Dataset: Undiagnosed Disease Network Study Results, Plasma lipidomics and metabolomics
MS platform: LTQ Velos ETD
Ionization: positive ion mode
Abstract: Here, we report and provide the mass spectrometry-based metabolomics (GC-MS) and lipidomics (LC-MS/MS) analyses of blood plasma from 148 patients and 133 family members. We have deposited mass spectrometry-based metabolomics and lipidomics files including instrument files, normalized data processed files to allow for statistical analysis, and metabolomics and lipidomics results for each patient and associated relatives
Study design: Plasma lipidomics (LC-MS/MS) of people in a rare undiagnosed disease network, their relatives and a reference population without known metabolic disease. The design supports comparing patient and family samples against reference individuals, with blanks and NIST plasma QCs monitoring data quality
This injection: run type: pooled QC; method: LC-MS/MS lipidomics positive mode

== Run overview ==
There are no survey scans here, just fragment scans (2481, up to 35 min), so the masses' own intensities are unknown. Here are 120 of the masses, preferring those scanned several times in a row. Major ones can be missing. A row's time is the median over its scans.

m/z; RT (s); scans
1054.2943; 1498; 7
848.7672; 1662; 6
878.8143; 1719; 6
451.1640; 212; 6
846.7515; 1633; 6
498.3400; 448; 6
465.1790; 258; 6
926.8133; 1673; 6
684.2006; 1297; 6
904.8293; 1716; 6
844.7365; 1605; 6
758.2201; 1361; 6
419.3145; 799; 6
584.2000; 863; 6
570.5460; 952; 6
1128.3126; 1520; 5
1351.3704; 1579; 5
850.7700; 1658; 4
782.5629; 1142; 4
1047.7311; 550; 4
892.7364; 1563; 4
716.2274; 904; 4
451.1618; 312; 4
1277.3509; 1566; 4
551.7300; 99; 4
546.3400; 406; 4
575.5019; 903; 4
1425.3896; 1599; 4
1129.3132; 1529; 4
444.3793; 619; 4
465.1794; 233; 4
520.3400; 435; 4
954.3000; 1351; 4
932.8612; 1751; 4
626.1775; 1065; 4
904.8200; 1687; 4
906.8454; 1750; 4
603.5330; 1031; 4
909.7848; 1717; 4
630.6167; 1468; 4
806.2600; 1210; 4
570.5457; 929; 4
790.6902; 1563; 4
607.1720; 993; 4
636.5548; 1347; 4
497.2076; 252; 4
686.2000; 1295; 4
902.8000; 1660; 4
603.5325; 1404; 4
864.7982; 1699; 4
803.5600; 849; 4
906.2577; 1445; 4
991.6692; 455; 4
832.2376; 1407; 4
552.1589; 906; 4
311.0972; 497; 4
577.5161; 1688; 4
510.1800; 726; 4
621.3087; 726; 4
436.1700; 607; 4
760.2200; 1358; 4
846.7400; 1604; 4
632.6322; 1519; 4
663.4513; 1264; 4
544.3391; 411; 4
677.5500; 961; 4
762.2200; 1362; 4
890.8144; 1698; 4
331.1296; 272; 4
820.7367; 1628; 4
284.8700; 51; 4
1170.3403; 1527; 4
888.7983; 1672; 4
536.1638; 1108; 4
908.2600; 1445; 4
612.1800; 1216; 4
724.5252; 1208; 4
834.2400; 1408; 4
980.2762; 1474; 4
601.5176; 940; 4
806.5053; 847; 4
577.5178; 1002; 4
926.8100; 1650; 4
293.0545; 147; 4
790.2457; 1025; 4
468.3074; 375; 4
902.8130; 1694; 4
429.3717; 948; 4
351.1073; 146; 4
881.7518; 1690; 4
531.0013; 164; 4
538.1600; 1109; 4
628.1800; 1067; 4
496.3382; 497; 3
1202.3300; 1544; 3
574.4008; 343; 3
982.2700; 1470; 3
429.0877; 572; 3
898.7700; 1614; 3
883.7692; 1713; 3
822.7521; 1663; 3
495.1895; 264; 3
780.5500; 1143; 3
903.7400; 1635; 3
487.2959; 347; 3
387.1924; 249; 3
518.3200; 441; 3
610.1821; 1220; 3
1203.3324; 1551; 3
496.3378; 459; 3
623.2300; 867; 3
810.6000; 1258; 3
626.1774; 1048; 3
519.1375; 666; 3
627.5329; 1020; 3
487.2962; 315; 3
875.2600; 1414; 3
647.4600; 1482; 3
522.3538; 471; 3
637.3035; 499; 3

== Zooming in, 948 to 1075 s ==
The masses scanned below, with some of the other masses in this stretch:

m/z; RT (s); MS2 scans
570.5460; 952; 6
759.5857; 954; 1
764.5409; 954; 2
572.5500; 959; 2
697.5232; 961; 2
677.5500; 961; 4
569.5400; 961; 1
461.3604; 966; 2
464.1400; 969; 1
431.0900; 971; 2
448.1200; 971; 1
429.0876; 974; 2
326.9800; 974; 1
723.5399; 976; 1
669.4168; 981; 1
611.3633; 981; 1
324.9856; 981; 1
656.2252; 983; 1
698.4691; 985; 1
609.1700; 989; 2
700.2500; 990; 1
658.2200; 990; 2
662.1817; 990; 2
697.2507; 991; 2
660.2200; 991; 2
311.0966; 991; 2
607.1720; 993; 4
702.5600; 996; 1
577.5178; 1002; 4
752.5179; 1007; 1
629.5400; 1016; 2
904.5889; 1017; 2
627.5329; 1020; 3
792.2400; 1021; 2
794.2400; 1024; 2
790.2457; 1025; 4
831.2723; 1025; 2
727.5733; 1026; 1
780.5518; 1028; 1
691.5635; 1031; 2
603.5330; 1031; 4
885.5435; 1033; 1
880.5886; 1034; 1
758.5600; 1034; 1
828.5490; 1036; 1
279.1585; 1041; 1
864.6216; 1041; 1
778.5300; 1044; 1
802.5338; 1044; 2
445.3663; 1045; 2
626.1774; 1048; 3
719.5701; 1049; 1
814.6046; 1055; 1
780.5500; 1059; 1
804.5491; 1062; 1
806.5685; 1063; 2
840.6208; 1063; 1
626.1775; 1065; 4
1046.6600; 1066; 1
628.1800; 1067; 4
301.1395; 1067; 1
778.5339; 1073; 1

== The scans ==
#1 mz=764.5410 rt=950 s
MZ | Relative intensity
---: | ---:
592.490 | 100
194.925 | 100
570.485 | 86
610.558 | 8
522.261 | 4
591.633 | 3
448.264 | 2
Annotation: Tentative composition C40H79NO10P+. This scan alone may not settle the call.

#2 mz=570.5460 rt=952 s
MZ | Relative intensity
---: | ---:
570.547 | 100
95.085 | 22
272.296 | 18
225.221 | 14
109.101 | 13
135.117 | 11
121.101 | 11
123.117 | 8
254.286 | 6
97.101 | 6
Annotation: Fragments with one fitting formula: 135.117 C10H15+, 123.117 C9H15+, 121.101 C9H13+, 109.101 C8H13+, 97.101 C7H13+, 95.085 C7H11+.

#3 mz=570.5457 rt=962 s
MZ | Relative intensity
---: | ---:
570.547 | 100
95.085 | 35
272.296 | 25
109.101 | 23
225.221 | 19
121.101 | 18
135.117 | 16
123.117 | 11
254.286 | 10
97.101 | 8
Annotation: Fragments with one fitting formula: 135.117 C10H15+, 123.117 C9H15+, 121.101 C9H13+, 109.101 C8H13+, 97.101 C7H13+, 95.085 C7H11+.

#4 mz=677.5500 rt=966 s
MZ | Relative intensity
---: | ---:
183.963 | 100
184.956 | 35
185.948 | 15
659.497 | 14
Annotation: Reads as inorganic or metal-containing ion.

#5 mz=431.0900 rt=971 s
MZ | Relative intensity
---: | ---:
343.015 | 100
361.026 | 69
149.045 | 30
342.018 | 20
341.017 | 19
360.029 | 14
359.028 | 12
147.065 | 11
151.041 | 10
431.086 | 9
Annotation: Reads as inorganic or metal-containing ion. This scan alone may not settle the call.

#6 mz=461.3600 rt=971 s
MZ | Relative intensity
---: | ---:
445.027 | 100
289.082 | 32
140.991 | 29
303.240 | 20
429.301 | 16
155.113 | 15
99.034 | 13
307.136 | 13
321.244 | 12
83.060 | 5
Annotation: Tentative composition C29H49O4+. This scan alone may not settle the call. Much of the strong signal is not assigned to this ion.

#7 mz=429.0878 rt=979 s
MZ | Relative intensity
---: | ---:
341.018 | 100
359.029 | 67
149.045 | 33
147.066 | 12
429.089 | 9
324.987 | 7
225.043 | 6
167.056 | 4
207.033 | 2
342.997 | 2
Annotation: Reads as siloxane background ion.

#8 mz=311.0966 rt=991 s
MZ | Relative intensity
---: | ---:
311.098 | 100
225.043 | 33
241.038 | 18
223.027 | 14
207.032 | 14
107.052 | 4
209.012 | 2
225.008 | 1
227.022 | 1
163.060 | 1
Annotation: Reads as siloxane background ion.

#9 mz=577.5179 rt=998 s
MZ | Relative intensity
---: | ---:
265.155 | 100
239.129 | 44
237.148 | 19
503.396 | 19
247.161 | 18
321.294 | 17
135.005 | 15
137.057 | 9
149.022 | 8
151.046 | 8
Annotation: Ion formula C37H69O4+; adduct and structure open. This scan alone may not settle the call.

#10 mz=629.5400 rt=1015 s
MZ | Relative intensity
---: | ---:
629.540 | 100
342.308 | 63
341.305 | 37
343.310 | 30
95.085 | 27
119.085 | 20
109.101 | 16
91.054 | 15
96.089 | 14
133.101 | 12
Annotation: Tentative composition C41H71O4+. Class: Glycerolipids. The selected precursor is its M+2 isotope peak.

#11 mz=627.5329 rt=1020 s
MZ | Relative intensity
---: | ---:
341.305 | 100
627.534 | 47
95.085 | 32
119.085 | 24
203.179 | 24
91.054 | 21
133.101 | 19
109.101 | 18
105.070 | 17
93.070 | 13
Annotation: Tentative composition C41H71O4+.
Assigned peaks:
- 627.534 C41H71O4+ precursor
- 341.305 C21H41O3+
- 203.179 C15H23+
- 133.101 C10H13+
- 119.085 C9H11+
- 109.101 C8H13+
- 105.070 C8H9+
- 95.085 C7H11+
- 93.070 C7H9+
- 91.054 C7H7+

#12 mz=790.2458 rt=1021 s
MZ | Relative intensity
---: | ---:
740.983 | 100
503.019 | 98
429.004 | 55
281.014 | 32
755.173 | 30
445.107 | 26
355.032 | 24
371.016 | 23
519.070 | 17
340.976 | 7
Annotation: Reads as siloxane background ion. This scan alone may not settle the call.

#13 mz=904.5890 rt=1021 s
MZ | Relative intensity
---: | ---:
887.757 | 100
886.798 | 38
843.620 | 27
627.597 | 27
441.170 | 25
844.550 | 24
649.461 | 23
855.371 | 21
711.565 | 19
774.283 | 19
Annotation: Tentative composition C47H87NO13P+.

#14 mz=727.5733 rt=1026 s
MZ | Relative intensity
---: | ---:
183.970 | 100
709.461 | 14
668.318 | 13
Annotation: Tentative composition C41H80N2O6P+. This scan alone may not settle the call. Much of the strong signal is not assigned to this ion.

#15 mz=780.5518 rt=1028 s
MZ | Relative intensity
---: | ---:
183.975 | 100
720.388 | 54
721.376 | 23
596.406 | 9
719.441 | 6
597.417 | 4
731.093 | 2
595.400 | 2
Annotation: Tentative composition C44H79NO8P+.

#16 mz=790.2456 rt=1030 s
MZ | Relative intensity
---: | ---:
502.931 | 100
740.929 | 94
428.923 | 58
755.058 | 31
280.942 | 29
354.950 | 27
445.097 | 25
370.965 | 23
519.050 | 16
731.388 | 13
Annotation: Reads as siloxane background ion. This scan alone may not settle the call.

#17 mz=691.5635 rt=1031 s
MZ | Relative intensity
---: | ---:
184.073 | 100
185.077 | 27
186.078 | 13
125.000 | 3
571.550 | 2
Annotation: Reads as inorganic or metal-containing ion. This scan alone may not settle the call.

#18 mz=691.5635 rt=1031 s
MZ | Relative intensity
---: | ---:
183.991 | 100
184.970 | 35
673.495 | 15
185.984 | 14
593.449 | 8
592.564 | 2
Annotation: Reads as inorganic or metal-containing ion. This scan alone may not settle the call.

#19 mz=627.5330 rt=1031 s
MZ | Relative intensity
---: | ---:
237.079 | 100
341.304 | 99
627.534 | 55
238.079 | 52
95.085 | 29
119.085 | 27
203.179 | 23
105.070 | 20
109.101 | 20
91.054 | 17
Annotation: Tentative composition C41H71O4+.
Assigned peaks:
- 627.534 C41H71O4+ precursor
- 341.304 C21H41O3+
- 203.179 C15H23+
- 119.085 C9H11+
- 109.101 C8H13+
- 105.070 C8H9+
- 95.085 C7H11+
- 91.054 C7H7+

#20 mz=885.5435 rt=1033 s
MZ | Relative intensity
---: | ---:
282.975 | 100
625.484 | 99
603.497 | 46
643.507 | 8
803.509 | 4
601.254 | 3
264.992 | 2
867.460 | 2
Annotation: Likely formula C45H83O13P ([M+Na]+, ion C45H83NaO13P+). Class: Glycerophospholipids. This scan alone may not settle the call.

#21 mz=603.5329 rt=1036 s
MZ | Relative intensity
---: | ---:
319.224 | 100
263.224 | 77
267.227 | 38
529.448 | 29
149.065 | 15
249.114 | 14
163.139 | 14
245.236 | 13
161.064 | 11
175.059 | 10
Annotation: Tentative composition C39H71O4+.

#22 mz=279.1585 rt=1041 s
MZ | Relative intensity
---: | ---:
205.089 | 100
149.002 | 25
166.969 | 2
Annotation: Tentative composition C16H23O4+. This scan alone may not settle the call. Much of the strong signal is not assigned to this ion.

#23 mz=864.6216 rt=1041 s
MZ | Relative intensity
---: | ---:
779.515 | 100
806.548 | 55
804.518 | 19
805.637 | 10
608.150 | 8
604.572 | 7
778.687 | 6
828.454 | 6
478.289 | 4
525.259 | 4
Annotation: Tentative composition C46H90NO11S+. This scan alone may not settle the call.

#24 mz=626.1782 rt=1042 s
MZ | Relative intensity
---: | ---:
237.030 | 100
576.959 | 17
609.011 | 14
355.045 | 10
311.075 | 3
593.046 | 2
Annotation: Reads as siloxane background ion. This scan alone may not settle the call.

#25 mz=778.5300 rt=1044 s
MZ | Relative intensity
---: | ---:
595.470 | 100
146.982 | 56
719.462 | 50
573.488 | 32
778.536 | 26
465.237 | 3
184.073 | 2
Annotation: Tentative composition C42H78NNaO8P+. Class: Glycerophospholipids.
Assigned peaks:
- 778.536 C42H78NNaO8P+ precursor
- 719.462 C39H69NaO8P+ loss of C3H9N
- 573.488 C37H65O4+
- 146.982 C2H5NaO4P+

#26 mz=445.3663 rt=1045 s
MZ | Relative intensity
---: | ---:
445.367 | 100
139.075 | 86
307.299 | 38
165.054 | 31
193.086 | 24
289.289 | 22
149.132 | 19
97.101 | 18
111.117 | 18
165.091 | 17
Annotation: Ion formula C29H49O3+; adduct and structure open.
Assigned peaks:
- 445.367 C29H49O3+ precursor
- 307.299 C21H39O+ loss of C8H10O2
- 289.289 C21H37+ loss of C8H12O3
- 193.086 C11H13O3+
- 165.091 C10H13O2+
- 165.054 C9H9O3+
- 149.132 C11H17+
- 139.075 C8H11O2+
- 111.117 C8H15+
- 97.101 C7H13+

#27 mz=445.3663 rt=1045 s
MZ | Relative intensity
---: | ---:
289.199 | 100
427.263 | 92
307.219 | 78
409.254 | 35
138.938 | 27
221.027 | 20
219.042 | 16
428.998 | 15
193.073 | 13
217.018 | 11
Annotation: Tentative composition C29H49O3+. This scan alone may not settle the call. Much of the strong signal is not assigned to this ion.

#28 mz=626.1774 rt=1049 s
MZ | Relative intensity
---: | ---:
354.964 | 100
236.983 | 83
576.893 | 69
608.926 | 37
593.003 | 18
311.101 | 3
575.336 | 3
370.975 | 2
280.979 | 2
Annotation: Reads as siloxane background ion. This scan alone may not settle the call.

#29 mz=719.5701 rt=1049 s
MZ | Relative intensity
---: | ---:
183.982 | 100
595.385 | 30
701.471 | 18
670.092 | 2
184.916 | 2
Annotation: Tentative composition C39H80N2O7P+. This scan alone may not settle the call. Much of the strong signal is not assigned to this ion.

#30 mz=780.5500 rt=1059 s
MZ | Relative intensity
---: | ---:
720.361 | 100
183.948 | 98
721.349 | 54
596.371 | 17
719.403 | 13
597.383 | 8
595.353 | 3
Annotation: Tentative composition C44H79NO8P+. This scan alone may not settle the call. Much of the strong signal is not assigned to this ion.

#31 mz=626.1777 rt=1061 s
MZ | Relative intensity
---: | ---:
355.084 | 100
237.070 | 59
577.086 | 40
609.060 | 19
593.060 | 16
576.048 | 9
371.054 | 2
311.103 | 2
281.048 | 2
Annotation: Reads as siloxane background ion. This scan alone may not settle the call.

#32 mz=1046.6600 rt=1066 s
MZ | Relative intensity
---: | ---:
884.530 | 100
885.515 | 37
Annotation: Tentative composition C52H97NNaO18+. This ion alone may not settle the call.
Assigned peaks:
- 885.515 C44H78NaO16+ loss of C8H19NO2

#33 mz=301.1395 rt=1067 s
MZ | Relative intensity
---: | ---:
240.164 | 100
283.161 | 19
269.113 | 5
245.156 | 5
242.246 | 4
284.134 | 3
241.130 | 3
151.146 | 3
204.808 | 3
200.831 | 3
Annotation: Ion formula C16H22NaO4+; adduct and structure open. This ion alone may not settle the call.

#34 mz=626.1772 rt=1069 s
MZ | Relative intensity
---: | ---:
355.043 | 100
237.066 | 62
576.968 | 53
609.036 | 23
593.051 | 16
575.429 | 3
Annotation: Reads as siloxane background ion. This scan alone may not settle the call.

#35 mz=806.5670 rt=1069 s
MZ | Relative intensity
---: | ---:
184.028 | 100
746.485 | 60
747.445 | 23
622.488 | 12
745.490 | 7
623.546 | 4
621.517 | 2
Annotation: Tentative composition C46H81NO8P+. Class: Glycerophospholipids. This scan alone may not settle the call.
Assigned peaks:
- 746.485 C43H71O8P+•
- 184.028 C8H9O3P+•

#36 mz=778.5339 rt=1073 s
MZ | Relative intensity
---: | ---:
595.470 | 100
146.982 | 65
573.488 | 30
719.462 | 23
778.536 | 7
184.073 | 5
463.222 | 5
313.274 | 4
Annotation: Tentative composition C42H78NNaO8P+. Class: Glycerophospholipids.
Assigned peaks:
- 778.536 C42H78NNaO8P+ precursor
- 719.462 C39H69NaO8P+ loss of C3H9N
- 573.488 C37H65O4+
- 463.222 C23H37NaO6P+
- 146.982 C2H5NaO4P+

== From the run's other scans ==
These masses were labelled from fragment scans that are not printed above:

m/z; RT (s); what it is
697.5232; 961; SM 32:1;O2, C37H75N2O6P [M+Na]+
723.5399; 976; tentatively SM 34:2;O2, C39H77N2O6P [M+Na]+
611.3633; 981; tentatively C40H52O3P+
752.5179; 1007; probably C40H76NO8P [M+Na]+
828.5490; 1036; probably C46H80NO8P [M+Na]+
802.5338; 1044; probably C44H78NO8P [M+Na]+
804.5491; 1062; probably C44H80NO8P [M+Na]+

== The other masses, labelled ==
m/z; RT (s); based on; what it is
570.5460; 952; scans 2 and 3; unlabelled
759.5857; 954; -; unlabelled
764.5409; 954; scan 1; tentatively C40H79NO10P+
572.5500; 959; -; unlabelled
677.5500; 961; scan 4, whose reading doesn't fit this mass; unlabelled
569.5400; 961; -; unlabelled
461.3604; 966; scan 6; tentatively C29H49O4+ (the spectrum may be mixed)
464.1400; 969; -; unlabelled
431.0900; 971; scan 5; probably an inorganic or metal-containing ion
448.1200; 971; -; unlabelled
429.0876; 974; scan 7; probably a siloxane background ion
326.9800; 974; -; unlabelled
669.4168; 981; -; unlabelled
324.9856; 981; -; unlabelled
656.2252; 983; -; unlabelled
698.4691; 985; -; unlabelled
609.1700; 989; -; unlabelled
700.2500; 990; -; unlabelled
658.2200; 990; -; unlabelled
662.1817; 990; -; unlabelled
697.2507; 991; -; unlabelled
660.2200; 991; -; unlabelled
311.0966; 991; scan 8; probably a siloxane background ion
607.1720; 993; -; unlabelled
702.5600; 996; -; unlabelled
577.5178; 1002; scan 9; probably C37H69O4+
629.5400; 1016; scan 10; perhaps an isotope peak of C41H71O4+
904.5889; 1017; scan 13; tentatively C47H87NO13P+
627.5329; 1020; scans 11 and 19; tentatively C41H71O4+
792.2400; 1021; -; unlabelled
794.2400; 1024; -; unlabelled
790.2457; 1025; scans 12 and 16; probably a siloxane background ion
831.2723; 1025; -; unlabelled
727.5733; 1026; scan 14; tentatively C41H80N2O6P+ (the spectrum may be mixed)
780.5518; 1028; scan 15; tentatively C44H79NO8P+
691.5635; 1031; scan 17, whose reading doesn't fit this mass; unlabelled
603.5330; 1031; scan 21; tentatively C39H71O4+
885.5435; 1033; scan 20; probably C45H83O13P [M+Na]+
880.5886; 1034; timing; probably [M+NH4]+ of the molecule that gives 885.5435 (C45H83O13P)
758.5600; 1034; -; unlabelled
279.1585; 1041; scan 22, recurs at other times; tentatively C16H23O4+ (the spectrum may be mixed) (perhaps background, or a peak's tail)
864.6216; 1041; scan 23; tentatively C46H90NO11S+
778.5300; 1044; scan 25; tentatively C42H78NNaO8P+
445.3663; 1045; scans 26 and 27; C29H49O3+
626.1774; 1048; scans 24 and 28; probably a siloxane background ion
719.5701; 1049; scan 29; tentatively C39H80N2O7P+ (the spectrum may be mixed)
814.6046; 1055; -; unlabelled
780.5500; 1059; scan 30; tentatively C44H79NO8P+ (the spectrum may be mixed)
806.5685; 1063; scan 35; tentatively C46H81NO8P+
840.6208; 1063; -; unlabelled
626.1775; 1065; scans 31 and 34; probably a siloxane background ion
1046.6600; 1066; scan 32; tentatively C52H97NNaO18+
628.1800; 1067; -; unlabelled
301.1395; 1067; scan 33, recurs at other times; probably C16H22NaO4+ (perhaps background, or a peak's tail)
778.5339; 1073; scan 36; tentatively C42H78NNaO8P+

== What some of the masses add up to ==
- At 1033 s, 2 masses probably come from one molecule, C45H83O13P: 885.5435 [M+Na]+ and 880.5886 [M+NH4]+.